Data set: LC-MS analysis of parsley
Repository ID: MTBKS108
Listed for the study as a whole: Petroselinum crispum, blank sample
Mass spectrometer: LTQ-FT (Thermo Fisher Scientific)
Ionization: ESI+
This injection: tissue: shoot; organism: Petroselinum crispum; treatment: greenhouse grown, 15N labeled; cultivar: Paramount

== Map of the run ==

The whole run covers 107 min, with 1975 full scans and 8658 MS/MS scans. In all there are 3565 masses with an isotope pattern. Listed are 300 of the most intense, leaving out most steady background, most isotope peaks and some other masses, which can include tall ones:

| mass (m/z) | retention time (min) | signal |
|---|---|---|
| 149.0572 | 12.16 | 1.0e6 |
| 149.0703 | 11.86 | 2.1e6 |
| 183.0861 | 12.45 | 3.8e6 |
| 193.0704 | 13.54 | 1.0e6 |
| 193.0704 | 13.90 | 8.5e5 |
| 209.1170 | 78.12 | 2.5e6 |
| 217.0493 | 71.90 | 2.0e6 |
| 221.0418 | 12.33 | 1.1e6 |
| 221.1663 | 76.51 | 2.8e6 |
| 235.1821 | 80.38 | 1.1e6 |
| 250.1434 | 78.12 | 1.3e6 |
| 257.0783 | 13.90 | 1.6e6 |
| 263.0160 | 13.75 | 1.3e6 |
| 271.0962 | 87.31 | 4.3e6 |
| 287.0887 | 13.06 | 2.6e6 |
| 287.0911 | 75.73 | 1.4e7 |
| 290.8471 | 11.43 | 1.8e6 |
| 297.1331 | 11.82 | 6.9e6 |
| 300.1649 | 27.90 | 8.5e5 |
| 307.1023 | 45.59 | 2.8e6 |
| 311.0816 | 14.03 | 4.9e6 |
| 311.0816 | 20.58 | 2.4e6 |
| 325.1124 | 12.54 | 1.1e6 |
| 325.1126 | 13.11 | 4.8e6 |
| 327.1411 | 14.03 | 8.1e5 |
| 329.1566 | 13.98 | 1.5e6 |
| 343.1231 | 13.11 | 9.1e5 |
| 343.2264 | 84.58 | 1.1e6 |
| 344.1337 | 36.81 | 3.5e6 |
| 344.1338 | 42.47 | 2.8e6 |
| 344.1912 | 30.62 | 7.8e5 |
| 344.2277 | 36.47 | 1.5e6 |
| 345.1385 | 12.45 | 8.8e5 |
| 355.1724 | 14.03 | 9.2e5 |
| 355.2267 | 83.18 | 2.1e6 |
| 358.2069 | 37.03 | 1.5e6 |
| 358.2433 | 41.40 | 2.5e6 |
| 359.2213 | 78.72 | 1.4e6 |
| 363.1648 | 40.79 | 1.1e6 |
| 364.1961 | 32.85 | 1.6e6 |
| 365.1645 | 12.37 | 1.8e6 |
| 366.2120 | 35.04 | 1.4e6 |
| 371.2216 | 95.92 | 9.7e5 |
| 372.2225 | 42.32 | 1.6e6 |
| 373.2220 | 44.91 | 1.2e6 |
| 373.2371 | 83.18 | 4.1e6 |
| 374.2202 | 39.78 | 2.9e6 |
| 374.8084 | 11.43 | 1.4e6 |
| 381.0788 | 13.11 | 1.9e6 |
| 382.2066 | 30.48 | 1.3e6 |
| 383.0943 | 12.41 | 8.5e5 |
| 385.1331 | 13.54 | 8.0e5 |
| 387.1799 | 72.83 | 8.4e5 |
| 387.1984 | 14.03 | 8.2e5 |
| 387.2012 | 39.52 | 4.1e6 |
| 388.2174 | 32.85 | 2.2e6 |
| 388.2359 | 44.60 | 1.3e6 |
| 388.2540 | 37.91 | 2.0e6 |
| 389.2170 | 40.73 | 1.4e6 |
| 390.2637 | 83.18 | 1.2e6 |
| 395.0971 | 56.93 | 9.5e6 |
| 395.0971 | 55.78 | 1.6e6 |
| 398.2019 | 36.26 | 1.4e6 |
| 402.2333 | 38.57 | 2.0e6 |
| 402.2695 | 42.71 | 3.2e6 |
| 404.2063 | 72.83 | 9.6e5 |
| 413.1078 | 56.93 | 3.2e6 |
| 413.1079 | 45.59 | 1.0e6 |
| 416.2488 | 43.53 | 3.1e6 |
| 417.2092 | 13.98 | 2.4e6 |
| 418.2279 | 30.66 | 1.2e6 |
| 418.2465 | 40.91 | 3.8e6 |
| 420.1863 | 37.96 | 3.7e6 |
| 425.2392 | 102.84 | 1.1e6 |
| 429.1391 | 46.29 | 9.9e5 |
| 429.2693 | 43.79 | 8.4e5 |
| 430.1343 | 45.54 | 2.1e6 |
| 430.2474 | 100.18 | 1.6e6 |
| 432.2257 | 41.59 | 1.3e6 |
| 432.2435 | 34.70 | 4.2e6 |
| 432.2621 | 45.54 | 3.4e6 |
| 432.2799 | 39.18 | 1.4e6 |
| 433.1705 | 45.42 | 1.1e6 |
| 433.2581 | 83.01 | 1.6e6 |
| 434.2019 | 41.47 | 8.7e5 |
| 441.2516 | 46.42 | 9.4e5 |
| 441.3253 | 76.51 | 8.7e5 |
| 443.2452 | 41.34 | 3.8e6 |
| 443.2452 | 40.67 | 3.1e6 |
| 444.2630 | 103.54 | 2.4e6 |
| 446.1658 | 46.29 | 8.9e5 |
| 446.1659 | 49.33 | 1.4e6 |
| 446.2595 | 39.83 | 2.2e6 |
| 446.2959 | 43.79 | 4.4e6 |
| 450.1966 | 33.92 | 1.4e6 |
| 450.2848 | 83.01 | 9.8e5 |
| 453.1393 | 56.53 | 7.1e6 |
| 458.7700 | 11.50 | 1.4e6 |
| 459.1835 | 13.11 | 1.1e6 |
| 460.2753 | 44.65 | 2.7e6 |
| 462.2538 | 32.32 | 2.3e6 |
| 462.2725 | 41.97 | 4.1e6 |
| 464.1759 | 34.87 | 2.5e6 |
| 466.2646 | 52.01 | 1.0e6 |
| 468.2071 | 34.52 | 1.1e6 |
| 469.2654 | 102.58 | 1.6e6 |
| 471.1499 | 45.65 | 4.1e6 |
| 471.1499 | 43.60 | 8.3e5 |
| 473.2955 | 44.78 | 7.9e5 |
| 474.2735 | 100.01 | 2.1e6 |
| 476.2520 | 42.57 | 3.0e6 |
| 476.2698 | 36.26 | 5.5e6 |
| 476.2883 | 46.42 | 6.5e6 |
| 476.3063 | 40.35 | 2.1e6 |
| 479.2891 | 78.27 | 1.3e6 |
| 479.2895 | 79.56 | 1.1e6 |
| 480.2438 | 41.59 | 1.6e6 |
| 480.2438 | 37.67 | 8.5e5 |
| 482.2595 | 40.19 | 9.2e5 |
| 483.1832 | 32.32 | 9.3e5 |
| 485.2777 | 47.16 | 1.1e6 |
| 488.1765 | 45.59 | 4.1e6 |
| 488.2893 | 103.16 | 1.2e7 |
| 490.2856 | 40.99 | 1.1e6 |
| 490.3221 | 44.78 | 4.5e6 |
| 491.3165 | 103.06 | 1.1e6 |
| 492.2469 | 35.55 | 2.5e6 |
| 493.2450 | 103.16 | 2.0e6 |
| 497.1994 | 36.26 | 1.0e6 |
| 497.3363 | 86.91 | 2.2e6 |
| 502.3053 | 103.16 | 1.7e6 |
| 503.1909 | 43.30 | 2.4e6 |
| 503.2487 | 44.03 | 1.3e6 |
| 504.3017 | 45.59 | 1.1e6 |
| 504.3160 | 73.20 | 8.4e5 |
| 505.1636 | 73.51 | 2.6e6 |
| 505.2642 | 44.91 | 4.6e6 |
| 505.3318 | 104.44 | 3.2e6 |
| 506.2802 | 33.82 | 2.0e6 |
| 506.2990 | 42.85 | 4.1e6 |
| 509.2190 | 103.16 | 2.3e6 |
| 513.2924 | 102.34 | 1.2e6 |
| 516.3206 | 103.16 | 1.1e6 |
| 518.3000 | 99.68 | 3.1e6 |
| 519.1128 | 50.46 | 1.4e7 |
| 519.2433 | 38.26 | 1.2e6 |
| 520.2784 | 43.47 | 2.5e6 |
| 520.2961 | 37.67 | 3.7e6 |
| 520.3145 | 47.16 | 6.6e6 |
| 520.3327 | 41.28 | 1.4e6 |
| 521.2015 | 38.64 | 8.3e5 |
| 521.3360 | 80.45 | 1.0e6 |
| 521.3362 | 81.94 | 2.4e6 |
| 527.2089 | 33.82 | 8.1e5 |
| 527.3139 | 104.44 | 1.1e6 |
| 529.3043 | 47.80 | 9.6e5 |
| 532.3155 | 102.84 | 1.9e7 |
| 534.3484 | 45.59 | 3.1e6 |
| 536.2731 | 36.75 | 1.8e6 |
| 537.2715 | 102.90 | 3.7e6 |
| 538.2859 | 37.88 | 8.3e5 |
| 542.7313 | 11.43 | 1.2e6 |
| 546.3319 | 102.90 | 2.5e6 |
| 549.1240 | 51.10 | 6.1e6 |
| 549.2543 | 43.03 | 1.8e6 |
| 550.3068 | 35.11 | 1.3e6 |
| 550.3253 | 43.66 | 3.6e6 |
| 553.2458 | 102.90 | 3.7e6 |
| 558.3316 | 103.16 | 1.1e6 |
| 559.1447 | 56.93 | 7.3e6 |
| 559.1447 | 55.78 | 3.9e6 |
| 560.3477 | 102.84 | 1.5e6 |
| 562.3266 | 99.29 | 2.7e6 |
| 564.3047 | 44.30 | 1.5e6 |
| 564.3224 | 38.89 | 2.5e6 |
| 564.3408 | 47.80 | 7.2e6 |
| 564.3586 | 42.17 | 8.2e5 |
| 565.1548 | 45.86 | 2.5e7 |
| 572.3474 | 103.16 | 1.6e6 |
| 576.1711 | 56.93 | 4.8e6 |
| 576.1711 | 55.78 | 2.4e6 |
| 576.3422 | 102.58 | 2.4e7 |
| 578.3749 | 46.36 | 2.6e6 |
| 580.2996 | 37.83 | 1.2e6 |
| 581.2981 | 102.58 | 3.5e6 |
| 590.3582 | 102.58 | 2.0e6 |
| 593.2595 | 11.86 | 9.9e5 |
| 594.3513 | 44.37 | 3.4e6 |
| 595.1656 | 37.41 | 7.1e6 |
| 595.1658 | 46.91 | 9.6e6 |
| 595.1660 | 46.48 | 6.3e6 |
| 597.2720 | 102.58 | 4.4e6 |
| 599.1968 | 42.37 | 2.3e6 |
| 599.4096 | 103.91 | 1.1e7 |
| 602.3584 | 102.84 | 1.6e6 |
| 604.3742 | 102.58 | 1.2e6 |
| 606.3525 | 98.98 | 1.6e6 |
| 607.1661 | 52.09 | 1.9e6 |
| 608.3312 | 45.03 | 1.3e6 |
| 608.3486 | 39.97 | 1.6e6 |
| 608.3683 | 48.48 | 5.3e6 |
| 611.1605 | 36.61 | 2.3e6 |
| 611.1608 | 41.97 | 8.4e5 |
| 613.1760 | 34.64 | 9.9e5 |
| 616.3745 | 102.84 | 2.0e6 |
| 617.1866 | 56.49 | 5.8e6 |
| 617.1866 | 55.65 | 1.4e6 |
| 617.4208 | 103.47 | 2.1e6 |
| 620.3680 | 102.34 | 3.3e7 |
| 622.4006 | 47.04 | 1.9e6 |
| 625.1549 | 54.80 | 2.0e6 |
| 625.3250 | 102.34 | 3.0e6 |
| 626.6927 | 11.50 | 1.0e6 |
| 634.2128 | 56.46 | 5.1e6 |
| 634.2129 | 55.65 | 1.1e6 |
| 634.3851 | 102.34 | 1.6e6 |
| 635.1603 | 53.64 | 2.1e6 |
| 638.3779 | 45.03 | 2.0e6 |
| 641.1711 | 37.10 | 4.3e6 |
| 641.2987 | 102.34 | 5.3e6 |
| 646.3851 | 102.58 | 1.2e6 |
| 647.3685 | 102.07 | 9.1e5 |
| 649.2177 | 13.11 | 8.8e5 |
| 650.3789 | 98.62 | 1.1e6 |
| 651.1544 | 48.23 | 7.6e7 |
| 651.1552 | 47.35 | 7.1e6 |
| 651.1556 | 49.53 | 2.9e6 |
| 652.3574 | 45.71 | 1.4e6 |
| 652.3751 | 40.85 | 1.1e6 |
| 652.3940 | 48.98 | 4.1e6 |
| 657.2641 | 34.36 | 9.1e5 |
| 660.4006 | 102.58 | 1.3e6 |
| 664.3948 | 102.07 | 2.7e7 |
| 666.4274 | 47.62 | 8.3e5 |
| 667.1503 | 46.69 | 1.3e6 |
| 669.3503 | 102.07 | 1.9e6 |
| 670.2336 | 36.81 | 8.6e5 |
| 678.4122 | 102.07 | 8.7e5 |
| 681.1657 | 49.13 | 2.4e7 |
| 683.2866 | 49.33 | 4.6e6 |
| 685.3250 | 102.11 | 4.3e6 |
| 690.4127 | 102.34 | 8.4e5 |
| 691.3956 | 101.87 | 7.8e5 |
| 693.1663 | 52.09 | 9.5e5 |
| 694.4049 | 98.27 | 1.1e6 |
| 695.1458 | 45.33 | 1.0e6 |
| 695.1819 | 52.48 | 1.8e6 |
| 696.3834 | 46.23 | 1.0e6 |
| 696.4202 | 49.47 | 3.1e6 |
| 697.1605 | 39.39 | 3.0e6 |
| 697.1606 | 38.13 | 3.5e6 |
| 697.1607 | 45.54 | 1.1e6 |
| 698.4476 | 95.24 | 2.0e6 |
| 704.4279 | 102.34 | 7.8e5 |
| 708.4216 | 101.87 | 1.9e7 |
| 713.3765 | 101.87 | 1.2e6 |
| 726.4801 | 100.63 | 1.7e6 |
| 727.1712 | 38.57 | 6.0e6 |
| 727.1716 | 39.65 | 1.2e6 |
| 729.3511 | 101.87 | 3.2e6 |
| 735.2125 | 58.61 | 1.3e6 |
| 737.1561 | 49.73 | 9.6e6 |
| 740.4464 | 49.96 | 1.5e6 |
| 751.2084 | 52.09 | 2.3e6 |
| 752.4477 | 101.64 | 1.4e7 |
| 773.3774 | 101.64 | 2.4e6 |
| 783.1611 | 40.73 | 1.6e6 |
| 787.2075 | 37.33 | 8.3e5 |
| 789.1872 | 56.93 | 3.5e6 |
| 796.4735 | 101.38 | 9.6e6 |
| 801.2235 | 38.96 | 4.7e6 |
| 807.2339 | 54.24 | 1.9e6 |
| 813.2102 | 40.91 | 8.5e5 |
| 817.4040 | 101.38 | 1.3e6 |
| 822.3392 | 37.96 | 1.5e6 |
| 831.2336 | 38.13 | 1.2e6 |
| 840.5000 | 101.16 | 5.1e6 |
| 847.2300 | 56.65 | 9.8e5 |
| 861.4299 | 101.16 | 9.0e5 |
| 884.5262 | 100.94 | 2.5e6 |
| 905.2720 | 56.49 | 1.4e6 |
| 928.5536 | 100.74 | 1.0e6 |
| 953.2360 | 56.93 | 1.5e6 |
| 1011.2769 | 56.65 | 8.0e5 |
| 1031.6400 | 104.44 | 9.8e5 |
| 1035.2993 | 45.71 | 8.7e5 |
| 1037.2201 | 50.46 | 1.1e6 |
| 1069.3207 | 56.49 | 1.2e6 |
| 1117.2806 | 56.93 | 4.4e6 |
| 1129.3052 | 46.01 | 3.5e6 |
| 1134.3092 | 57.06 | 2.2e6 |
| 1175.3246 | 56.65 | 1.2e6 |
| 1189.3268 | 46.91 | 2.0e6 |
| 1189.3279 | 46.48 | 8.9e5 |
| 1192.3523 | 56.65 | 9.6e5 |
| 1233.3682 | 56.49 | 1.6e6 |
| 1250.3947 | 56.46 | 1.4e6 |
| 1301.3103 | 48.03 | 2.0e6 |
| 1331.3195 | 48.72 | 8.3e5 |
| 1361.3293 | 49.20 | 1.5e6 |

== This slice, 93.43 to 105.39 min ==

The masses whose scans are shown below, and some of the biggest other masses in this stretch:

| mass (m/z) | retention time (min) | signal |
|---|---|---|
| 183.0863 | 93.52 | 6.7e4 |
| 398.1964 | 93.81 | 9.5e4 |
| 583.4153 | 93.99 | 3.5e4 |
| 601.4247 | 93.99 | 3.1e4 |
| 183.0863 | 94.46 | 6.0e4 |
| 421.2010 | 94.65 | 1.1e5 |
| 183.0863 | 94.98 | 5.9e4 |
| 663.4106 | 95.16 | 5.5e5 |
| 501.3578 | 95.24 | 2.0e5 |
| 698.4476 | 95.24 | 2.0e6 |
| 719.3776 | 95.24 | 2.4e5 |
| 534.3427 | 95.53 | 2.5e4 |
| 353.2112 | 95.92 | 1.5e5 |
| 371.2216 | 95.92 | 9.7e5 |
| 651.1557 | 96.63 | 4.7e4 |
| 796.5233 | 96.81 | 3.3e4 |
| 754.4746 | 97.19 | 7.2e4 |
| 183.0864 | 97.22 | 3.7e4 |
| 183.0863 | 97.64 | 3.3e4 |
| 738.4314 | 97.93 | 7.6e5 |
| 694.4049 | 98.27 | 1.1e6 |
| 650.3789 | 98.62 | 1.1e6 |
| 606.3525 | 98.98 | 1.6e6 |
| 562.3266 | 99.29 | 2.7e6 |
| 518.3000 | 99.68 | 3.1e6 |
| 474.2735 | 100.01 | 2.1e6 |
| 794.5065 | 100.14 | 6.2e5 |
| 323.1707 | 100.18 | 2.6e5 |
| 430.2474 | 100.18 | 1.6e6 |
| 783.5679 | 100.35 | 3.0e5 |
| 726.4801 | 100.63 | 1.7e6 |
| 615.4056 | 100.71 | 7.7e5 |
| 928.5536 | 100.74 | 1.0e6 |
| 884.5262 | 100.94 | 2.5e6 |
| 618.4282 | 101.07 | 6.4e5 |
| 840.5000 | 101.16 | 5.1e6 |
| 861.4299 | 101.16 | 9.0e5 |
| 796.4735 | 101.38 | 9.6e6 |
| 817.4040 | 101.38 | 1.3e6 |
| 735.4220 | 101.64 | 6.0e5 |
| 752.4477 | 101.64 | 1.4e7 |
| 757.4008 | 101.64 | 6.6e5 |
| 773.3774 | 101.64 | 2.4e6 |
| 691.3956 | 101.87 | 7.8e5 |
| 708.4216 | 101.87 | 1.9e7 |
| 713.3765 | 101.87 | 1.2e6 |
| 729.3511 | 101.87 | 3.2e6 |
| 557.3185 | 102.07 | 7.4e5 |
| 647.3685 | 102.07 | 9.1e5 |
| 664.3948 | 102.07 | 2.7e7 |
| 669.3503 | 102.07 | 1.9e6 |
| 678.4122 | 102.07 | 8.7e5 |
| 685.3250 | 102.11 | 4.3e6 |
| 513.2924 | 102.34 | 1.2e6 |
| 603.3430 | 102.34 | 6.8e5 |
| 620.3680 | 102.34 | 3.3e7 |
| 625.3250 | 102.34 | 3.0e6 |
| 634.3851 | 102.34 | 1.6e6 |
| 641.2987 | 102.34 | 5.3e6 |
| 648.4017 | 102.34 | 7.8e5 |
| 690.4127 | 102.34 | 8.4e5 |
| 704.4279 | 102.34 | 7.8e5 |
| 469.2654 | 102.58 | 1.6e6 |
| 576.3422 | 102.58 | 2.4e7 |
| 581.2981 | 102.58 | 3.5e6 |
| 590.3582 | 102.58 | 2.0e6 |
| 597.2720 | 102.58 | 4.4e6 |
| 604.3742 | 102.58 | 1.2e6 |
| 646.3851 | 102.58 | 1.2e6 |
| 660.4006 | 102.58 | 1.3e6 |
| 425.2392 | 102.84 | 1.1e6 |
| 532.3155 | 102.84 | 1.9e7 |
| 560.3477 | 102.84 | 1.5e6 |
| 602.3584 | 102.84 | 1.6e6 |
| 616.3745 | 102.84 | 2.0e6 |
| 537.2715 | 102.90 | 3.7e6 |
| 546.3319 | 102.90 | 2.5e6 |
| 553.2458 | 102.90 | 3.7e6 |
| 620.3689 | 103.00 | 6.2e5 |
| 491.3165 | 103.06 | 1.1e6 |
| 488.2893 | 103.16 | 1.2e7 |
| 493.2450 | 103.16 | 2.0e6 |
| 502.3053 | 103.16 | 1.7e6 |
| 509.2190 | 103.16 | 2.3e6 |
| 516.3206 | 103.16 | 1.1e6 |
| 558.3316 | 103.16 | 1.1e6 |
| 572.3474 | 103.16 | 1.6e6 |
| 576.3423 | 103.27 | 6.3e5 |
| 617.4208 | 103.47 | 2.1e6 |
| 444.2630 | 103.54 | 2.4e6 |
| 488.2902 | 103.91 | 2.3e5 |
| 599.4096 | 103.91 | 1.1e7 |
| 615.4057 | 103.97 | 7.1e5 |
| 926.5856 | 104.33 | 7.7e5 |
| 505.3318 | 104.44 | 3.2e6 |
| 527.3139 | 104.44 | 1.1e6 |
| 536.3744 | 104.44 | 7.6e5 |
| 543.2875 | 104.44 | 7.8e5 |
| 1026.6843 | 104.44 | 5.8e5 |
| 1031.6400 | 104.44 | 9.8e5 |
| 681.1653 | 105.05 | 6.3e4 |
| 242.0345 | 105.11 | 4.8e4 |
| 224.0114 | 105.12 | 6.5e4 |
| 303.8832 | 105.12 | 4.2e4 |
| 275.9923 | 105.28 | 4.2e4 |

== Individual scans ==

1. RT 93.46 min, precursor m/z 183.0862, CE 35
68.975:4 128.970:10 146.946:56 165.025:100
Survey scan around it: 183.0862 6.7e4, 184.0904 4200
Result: Tentative composition C6H15O6+. Much of the strong signal is not assigned to this ion.

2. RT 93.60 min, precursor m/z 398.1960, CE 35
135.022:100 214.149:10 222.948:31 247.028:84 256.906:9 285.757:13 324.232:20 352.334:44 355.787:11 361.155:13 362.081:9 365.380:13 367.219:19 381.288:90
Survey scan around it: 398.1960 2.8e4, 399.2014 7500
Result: Tentative composition C23H28NO5+. Much of the strong signal is not assigned to this ion.

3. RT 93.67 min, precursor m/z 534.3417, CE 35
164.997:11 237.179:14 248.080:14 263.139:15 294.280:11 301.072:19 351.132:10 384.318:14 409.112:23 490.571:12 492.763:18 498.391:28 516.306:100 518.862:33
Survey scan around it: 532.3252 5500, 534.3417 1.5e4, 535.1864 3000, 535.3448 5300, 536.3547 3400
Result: Tentative composition C30H48NO7+. Much of the strong signal is not assigned to this ion.

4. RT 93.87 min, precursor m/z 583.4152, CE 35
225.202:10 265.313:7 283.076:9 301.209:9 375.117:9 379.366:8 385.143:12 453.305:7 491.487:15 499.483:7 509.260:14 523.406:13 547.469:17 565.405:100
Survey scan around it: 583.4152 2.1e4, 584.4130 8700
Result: Tentative composition C40H55O3+. Another ion of the same compound would help confirm this. Confidence 0.62.
Assigned peaks: 283.076 C20H11O2+; 565.405 C40H53O2+ (loss of H2O)

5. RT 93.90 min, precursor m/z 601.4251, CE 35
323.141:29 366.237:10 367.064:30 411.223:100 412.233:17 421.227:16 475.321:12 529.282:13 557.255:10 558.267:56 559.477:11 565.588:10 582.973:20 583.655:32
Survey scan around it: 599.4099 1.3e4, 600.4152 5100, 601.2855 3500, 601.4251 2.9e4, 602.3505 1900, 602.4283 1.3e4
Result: Tentative composition C40H57O4+. This scan alone may not settle the call. Much of the strong signal is not assigned to this ion.

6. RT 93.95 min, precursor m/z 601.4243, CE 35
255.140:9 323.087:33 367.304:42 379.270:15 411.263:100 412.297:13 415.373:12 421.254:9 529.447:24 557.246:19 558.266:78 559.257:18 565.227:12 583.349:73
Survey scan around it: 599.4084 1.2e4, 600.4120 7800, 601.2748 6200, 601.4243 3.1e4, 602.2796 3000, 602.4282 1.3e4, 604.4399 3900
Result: Tentative composition C40H57O4+. This scan alone may not settle the call. Much of the strong signal is not assigned to this ion.

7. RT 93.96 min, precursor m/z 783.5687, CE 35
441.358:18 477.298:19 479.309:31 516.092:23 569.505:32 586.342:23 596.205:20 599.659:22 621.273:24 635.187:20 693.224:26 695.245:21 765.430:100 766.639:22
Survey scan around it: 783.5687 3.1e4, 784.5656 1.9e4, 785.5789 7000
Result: Tentative composition C44H81NO8P+. What was isolated is the M+1 isotope of that ion.

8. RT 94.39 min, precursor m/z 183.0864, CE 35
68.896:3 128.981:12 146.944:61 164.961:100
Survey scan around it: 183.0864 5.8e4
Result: Tentative composition C6H15O6+. Much of the strong signal is not assigned to this ion.

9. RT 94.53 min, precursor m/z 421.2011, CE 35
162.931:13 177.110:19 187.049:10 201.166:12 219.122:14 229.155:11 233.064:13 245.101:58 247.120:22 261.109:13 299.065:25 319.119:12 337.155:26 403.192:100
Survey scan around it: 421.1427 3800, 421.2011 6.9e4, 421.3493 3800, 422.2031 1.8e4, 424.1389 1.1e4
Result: Tentative composition C26H29O5+. Much of the strong signal is not assigned to this ion.

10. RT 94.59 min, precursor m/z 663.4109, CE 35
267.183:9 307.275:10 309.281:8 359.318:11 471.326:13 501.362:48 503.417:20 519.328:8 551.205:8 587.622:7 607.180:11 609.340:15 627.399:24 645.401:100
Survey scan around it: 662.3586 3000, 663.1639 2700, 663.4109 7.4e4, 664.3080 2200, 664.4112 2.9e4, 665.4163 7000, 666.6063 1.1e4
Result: Mass differences fit H2O to 645.401. Formula candidates: C29H65N2O10P2+, score 0.46.

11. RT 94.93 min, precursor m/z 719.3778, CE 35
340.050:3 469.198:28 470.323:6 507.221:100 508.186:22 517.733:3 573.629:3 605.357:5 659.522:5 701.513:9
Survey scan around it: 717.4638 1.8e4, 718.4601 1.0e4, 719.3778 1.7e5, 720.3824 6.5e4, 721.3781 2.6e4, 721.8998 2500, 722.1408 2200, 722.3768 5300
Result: Formula candidates: C34H59N2O12S+, score 0.30.

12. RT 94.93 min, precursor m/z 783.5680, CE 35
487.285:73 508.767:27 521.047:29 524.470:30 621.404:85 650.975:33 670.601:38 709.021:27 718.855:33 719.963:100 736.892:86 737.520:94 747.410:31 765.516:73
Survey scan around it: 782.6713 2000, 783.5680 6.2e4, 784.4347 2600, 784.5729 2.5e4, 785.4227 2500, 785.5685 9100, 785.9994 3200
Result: Tentative composition C44H81NO8P+. What was isolated is the M+1 isotope of that ion.

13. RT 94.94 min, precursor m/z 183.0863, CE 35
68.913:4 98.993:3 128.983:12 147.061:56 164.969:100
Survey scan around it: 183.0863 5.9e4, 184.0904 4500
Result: Tentative composition C6H15O6+. This scan alone may not settle the call. Much of the strong signal is not assigned to this ion.

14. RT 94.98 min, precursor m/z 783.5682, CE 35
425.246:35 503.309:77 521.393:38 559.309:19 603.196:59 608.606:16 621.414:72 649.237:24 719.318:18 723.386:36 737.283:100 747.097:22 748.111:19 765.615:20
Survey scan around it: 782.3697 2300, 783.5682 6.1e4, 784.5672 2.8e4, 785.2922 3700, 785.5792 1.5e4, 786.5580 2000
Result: Tentative composition C44H81NO8P+. What was isolated is the M+1 isotope of that ion.

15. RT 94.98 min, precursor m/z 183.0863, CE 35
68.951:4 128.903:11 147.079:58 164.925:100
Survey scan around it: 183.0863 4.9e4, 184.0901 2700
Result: Tentative composition C6H15O6+. This scan alone may not settle the call. Much of the strong signal is not assigned to this ion.

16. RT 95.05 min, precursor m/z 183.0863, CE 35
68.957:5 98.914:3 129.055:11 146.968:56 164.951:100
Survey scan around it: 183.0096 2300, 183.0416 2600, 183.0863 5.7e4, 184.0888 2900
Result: Tentative composition C6H15O6+. Much of the strong signal is not assigned to this ion.

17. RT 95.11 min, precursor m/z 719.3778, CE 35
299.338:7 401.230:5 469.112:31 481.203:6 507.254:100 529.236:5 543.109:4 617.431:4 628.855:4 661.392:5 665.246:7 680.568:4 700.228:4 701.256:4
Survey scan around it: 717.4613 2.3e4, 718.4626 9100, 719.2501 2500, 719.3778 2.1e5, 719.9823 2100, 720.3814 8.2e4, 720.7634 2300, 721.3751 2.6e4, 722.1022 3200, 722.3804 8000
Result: Formula candidates: C34H59N2O12S+, score 0.30.

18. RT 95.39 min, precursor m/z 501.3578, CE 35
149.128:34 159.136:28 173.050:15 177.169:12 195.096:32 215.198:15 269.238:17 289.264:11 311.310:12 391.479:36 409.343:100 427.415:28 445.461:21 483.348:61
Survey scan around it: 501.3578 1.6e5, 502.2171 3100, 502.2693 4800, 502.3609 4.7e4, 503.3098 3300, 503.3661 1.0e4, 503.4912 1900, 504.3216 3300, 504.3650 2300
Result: Mass differences fit H2O to 483.348.

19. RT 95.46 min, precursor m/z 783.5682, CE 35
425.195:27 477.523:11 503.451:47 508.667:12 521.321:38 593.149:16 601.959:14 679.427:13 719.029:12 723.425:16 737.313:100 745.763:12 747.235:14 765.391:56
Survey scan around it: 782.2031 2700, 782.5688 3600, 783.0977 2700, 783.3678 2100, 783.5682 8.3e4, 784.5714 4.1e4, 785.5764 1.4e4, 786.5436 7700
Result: Tentative composition C44H81NO8P+. What was isolated is the M+1 isotope of that ion.

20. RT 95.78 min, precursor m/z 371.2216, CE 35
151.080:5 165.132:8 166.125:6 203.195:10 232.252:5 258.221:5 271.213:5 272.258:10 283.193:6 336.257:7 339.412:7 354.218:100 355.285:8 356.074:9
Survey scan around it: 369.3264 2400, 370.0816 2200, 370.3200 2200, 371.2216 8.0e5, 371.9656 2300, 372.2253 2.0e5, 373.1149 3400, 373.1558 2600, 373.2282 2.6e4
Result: Tentative composition C23H31O4+. Confidence 0.59.
Assigned peaks: 354.218 C23H30O3+•

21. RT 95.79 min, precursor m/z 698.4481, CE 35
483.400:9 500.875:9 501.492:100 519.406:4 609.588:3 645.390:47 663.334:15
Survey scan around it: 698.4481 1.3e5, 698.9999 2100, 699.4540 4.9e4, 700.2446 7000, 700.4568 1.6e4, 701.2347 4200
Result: Formula candidates: C37H64NO11+, score 0.48.

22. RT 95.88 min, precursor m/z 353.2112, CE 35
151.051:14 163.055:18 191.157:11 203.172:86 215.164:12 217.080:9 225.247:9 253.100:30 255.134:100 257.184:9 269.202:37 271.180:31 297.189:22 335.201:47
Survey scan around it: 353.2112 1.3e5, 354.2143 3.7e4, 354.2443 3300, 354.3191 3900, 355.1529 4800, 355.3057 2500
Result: Tentative composition C23H29O3+. Much of the strong signal is not assigned to this ion.

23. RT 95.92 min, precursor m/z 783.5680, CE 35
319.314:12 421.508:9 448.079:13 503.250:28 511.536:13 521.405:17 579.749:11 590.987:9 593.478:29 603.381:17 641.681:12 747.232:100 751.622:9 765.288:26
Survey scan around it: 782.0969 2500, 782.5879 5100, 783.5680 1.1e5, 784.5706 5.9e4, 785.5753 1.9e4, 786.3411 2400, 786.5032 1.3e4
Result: Tentative composition C44H81NO8P+. What was isolated is the M+1 isotope of that ion.

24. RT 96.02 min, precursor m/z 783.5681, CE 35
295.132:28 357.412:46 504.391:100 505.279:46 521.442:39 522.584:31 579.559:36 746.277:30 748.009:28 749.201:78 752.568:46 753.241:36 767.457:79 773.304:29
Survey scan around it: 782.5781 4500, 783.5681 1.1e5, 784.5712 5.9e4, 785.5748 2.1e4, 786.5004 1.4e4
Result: Tentative composition C44H81NO8P+. What was isolated is the M+1 isotope of that ion.

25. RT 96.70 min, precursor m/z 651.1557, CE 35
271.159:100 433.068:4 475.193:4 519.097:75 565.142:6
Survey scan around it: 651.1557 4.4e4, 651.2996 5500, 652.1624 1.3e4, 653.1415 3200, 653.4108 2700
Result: Formula candidates: C21H37N2O17P2+, score 0.32.

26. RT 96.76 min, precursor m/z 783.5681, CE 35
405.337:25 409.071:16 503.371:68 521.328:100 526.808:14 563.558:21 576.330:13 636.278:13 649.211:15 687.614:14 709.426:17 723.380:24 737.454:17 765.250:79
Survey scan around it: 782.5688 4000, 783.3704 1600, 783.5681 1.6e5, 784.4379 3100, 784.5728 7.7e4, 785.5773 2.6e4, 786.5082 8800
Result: Tentative composition C44H81NO8P+. What was isolated is the M+1 isotope of that ion.

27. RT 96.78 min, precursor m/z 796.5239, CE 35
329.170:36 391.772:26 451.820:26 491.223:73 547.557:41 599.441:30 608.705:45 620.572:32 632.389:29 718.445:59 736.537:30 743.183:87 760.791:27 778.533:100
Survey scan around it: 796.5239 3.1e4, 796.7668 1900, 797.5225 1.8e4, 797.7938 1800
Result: Tentative composition C42H80KNO8P+. Another ion of the same compound would help confirm this. Much of the strong signal is not assigned to this ion.

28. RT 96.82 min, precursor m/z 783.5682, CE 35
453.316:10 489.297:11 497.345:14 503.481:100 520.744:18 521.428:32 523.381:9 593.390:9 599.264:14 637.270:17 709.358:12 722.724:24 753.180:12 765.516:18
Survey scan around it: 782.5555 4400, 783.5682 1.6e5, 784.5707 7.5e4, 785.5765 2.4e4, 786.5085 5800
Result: Tentative composition C44H81NO8P+. What was isolated is the M+1 isotope of that ion.

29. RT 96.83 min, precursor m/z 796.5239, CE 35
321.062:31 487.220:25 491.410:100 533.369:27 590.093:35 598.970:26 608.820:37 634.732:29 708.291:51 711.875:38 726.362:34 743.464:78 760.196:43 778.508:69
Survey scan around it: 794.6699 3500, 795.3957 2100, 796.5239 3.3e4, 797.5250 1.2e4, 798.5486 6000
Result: Tentative composition C42H80KNO8P+. Another ion of the same compound would help confirm this.

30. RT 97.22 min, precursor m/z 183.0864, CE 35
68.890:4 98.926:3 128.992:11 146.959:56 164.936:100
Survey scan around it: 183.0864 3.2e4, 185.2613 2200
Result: Tentative composition C6H15O6+. This scan alone may not settle the call. Much of the strong signal is not assigned to this ion.

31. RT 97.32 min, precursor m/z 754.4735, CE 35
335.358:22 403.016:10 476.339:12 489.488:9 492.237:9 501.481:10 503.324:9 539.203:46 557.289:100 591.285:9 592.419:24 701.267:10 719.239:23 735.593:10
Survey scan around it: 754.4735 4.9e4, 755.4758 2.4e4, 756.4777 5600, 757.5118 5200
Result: Tentative composition C40H68NO12+. Much of the strong signal is not assigned to this ion.

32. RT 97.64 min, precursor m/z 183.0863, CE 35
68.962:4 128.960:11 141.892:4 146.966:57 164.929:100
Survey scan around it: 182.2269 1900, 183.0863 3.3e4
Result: Tentative composition C6H15O6+. Much of the strong signal is not assigned to this ion.

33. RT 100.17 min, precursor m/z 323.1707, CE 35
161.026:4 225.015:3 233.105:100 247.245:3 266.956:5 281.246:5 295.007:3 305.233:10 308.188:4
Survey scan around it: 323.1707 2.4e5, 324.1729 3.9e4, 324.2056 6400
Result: Formula candidates: C15H23N4O4+, score 0.11.

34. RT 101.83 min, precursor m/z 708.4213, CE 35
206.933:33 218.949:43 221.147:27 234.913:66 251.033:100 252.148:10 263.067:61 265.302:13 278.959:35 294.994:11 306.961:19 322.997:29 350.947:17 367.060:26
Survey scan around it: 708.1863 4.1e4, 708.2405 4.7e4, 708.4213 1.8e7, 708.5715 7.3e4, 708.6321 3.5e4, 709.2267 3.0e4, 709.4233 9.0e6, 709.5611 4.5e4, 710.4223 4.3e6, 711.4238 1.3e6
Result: Formula candidates: C31H68NO12P2+, score 0.08.

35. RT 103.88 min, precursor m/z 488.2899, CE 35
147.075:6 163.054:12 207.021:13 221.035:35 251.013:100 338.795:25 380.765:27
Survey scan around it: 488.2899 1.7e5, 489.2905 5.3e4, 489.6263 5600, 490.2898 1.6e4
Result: No annotation.

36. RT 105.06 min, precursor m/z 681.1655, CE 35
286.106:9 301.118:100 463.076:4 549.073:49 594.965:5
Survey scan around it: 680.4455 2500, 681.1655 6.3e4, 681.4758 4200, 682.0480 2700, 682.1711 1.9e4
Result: Tentative composition C30H33O18+. This scan alone may not settle the call. Much of the strong signal is not assigned to this ion.

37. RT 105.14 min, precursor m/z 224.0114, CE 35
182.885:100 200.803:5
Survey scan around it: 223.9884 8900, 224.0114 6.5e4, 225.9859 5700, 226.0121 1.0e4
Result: Likely inorganic or metal-containing ion. Confidence 0.65.

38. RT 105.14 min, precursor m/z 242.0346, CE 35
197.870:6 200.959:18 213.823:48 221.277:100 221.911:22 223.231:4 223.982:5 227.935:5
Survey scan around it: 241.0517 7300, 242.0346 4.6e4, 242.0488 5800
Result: Likely inorganic or metal-containing ion. Confidence 0.65.

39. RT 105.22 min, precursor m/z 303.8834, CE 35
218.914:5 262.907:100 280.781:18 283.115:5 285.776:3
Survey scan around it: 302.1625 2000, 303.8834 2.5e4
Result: Likely inorganic or metal-containing ion. Confidence 0.65.

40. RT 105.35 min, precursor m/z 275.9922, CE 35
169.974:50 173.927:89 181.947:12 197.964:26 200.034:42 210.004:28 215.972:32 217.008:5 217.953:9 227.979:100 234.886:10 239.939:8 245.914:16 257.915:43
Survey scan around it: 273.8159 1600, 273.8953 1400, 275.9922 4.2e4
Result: Likely inorganic or metal-containing ion. Confidence 0.65.

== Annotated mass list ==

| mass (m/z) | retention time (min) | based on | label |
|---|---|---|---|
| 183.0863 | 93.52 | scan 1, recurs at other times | tentatively C6H15O6+ (the spectrum may be mixed) (perhaps background, or a peak's tail) |
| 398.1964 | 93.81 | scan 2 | tentatively C23H28NO5+ (the spectrum may be mixed) |
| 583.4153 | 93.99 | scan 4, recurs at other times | tentatively C40H55O3+ (perhaps background, or a peak's tail) |
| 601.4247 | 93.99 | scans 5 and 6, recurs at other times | tentatively C40H57O4+ (the spectrum may be mixed) (perhaps background, or a peak's tail) |
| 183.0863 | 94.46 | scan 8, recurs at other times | tentatively C6H15O6+ (the spectrum may be mixed) (perhaps background, or a peak's tail) |
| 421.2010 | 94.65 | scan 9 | tentatively C26H29O5+ (the spectrum may be mixed) |
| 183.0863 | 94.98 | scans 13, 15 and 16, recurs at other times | tentatively C6H15O6+ (the spectrum may be mixed) (perhaps background, or a peak's tail) |
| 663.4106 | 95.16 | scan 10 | no label |
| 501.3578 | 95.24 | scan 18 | no label |
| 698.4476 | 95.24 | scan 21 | no label |
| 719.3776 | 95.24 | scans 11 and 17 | no label |
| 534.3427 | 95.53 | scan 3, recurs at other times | tentatively C30H48NO7+ (the spectrum may be mixed) (perhaps background, or a peak's tail) |
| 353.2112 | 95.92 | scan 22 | tentatively C23H29O3+ (the spectrum may be mixed) |
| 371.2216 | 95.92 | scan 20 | tentatively C23H31O4+ |
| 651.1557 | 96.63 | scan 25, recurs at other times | no label (perhaps background, or a peak's tail) |
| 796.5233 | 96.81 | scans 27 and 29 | tentatively C42H80KNO8P+ (the spectrum may be mixed) |
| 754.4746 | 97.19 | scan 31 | tentatively C40H68NO12+ (the spectrum may be mixed) |
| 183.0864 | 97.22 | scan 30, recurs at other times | tentatively C6H15O6+ (the spectrum may be mixed) (perhaps background, or a peak's tail) |
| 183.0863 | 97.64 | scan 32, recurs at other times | tentatively C6H15O6+ (the spectrum may be mixed) (perhaps background, or a peak's tail) |
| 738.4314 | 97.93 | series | likely an ethoxylated polymer, one of a series 44.026 Da apart in neutral mass |
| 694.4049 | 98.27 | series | likely an ethoxylated polymer, one of a series 44.026 Da apart in neutral mass |
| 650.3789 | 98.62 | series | likely an ethoxylated polymer, one of a series 44.026 Da apart in neutral mass |
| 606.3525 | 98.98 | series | likely an ethoxylated polymer, one of a series 44.026 Da apart in neutral mass |
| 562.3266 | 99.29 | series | likely an ethoxylated polymer, one of a series 44.026 Da apart in neutral mass |
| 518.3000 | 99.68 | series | likely an ethoxylated polymer, one of a series 44.026 Da apart in neutral mass |
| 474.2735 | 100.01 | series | likely an ethoxylated polymer, one of a series 44.026 Da apart in neutral mass |
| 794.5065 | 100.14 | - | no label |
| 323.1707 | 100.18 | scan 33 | no label |
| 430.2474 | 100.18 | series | likely an ethoxylated polymer, one of a series 44.026 Da apart in neutral mass |
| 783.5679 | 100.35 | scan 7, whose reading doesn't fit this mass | no label |
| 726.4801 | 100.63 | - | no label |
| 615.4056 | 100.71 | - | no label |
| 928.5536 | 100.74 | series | likely an ethoxylated polymer, one of a series 44.026 Da apart in neutral mass |
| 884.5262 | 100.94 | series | likely an ethoxylated polymer, one of a series 44.026 Da apart in neutral mass |
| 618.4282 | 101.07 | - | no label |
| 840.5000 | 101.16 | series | likely an ethoxylated polymer, one of a series 44.026 Da apart in neutral mass |
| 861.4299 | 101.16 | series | likely an ethoxylated polymer, one of a series 44.026 Da apart in neutral mass |
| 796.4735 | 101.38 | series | likely an ethoxylated polymer, one of a series 44.026 Da apart in neutral mass |
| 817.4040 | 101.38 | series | likely an ethoxylated polymer, one of a series 44.026 Da apart in neutral mass |
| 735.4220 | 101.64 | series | likely an ethoxylated polymer, one of a series 44.026 Da apart in neutral mass |
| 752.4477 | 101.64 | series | likely an ethoxylated polymer, one of a series 44.026 Da apart in neutral mass |
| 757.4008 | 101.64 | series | likely an ethoxylated polymer, one of a series 44.026 Da apart in neutral mass |
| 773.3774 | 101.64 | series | likely an ethoxylated polymer, one of a series 44.026 Da apart in neutral mass |
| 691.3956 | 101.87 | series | likely an ethoxylated polymer, one of a series 44.026 Da apart in neutral mass |
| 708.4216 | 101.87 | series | likely an ethoxylated polymer, one of a series 44.026 Da apart in neutral mass |
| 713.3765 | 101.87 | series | likely an ethoxylated polymer, one of a series 44.026 Da apart in neutral mass |
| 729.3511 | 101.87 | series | likely an ethoxylated polymer, one of a series 44.026 Da apart in neutral mass |
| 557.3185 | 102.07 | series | likely an ethoxylated polymer, one of a series 44.026 Da apart in neutral mass |
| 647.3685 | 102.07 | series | likely an ethoxylated polymer, one of a series 44.026 Da apart in neutral mass |
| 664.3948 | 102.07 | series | likely an ethoxylated polymer, one of a series 44.026 Da apart in neutral mass |
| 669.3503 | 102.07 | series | likely an ethoxylated polymer, one of a series 44.026 Da apart in neutral mass |
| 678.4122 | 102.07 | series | likely an ethoxylated polymer, one of a series 44.026 Da apart in neutral mass |
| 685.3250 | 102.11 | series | likely an ethoxylated polymer, one of a series 44.026 Da apart in neutral mass |
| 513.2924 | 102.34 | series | likely an ethoxylated polymer, one of a series 44.026 Da apart in neutral mass |
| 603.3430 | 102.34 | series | likely an ethoxylated polymer, one of a series 44.026 Da apart in neutral mass |
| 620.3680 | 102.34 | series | likely an ethoxylated polymer, one of a series 44.026 Da apart in neutral mass |
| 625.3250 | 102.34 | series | likely an ethoxylated polymer, one of a series 44.026 Da apart in neutral mass |
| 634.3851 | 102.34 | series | likely an ethoxylated polymer, one of a series 44.026 Da apart in neutral mass |
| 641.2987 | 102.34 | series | likely an ethoxylated polymer, one of a series 44.026 Da apart in neutral mass |
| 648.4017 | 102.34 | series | likely an ethoxylated polymer, one of a series 44.026 Da apart in neutral mass |
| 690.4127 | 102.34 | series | likely an ethoxylated polymer, one of a series 44.026 Da apart in neutral mass |
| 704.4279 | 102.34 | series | likely an ethoxylated polymer, one of a series 44.026 Da apart in neutral mass |
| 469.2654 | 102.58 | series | likely an ethoxylated polymer, one of a series 44.026 Da apart in neutral mass |
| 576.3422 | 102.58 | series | likely an ethoxylated polymer, one of a series 44.026 Da apart in neutral mass |
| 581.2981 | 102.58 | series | likely an ethoxylated polymer, one of a series 44.026 Da apart in neutral mass |
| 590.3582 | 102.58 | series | likely an ethoxylated polymer, one of a series 44.026 Da apart in neutral mass |
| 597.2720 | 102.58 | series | likely an ethoxylated polymer, one of a series 44.026 Da apart in neutral mass |
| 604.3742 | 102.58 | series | likely an ethoxylated polymer, one of a series 44.026 Da apart in neutral mass |
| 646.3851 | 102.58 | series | likely an ethoxylated polymer, one of a series 44.026 Da apart in neutral mass |
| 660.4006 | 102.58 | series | likely an ethoxylated polymer, one of a series 44.026 Da apart in neutral mass |
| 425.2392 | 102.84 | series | likely an ethoxylated polymer, one of a series 44.026 Da apart in neutral mass |
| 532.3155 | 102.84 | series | likely an ethoxylated polymer, one of a series 44.026 Da apart in neutral mass |
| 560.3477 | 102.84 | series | likely an ethoxylated polymer, one of a series 44.026 Da apart in neutral mass |
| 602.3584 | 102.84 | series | likely an ethoxylated polymer, one of a series 44.026 Da apart in neutral mass |
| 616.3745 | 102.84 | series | likely an ethoxylated polymer, one of a series 44.026 Da apart in neutral mass |
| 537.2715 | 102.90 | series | likely an ethoxylated polymer, one of a series 44.026 Da apart in neutral mass |
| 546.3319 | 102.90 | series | likely an ethoxylated polymer, one of a series 44.026 Da apart in neutral mass |
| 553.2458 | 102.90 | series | likely an ethoxylated polymer, one of a series 44.026 Da apart in neutral mass |
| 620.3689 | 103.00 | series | likely an ethoxylated polymer, one of a series 44.026 Da apart in neutral mass |
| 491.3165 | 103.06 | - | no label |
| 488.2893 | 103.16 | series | likely an ethoxylated polymer, one of a series 44.026 Da apart in neutral mass |
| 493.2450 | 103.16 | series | likely an ethoxylated polymer, one of a series 44.026 Da apart in neutral mass |
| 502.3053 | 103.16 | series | likely an ethoxylated polymer, one of a series 44.026 Da apart in neutral mass |
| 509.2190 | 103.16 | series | likely an ethoxylated polymer, one of a series 44.026 Da apart in neutral mass |
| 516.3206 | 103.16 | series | likely an ethoxylated polymer, one of a series 44.026 Da apart in neutral mass |
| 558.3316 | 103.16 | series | likely an ethoxylated polymer, one of a series 44.026 Da apart in neutral mass |
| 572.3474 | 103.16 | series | likely an ethoxylated polymer, one of a series 44.026 Da apart in neutral mass |
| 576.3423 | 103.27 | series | likely an ethoxylated polymer, one of a series 44.026 Da apart in neutral mass |
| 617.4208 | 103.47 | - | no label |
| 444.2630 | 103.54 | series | likely an ethoxylated polymer, one of a series 44.026 Da apart in neutral mass |
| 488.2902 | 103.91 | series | likely an ethoxylated polymer, one of a series 44.026 Da apart in neutral mass |
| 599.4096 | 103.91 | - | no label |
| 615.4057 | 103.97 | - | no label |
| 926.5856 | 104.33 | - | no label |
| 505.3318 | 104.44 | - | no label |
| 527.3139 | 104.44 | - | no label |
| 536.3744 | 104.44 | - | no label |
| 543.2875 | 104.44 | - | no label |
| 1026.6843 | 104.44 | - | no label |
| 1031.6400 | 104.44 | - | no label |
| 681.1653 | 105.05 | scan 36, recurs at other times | tentatively C30H33O18+ (the spectrum may be mixed) (perhaps background, or a peak's tail) |
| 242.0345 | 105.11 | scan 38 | probably an inorganic or metal-containing ion |
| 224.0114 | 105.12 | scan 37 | probably an inorganic or metal-containing ion |
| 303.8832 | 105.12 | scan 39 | probably an inorganic or metal-containing ion |
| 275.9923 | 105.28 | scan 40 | probably an inorganic or metal-containing ion |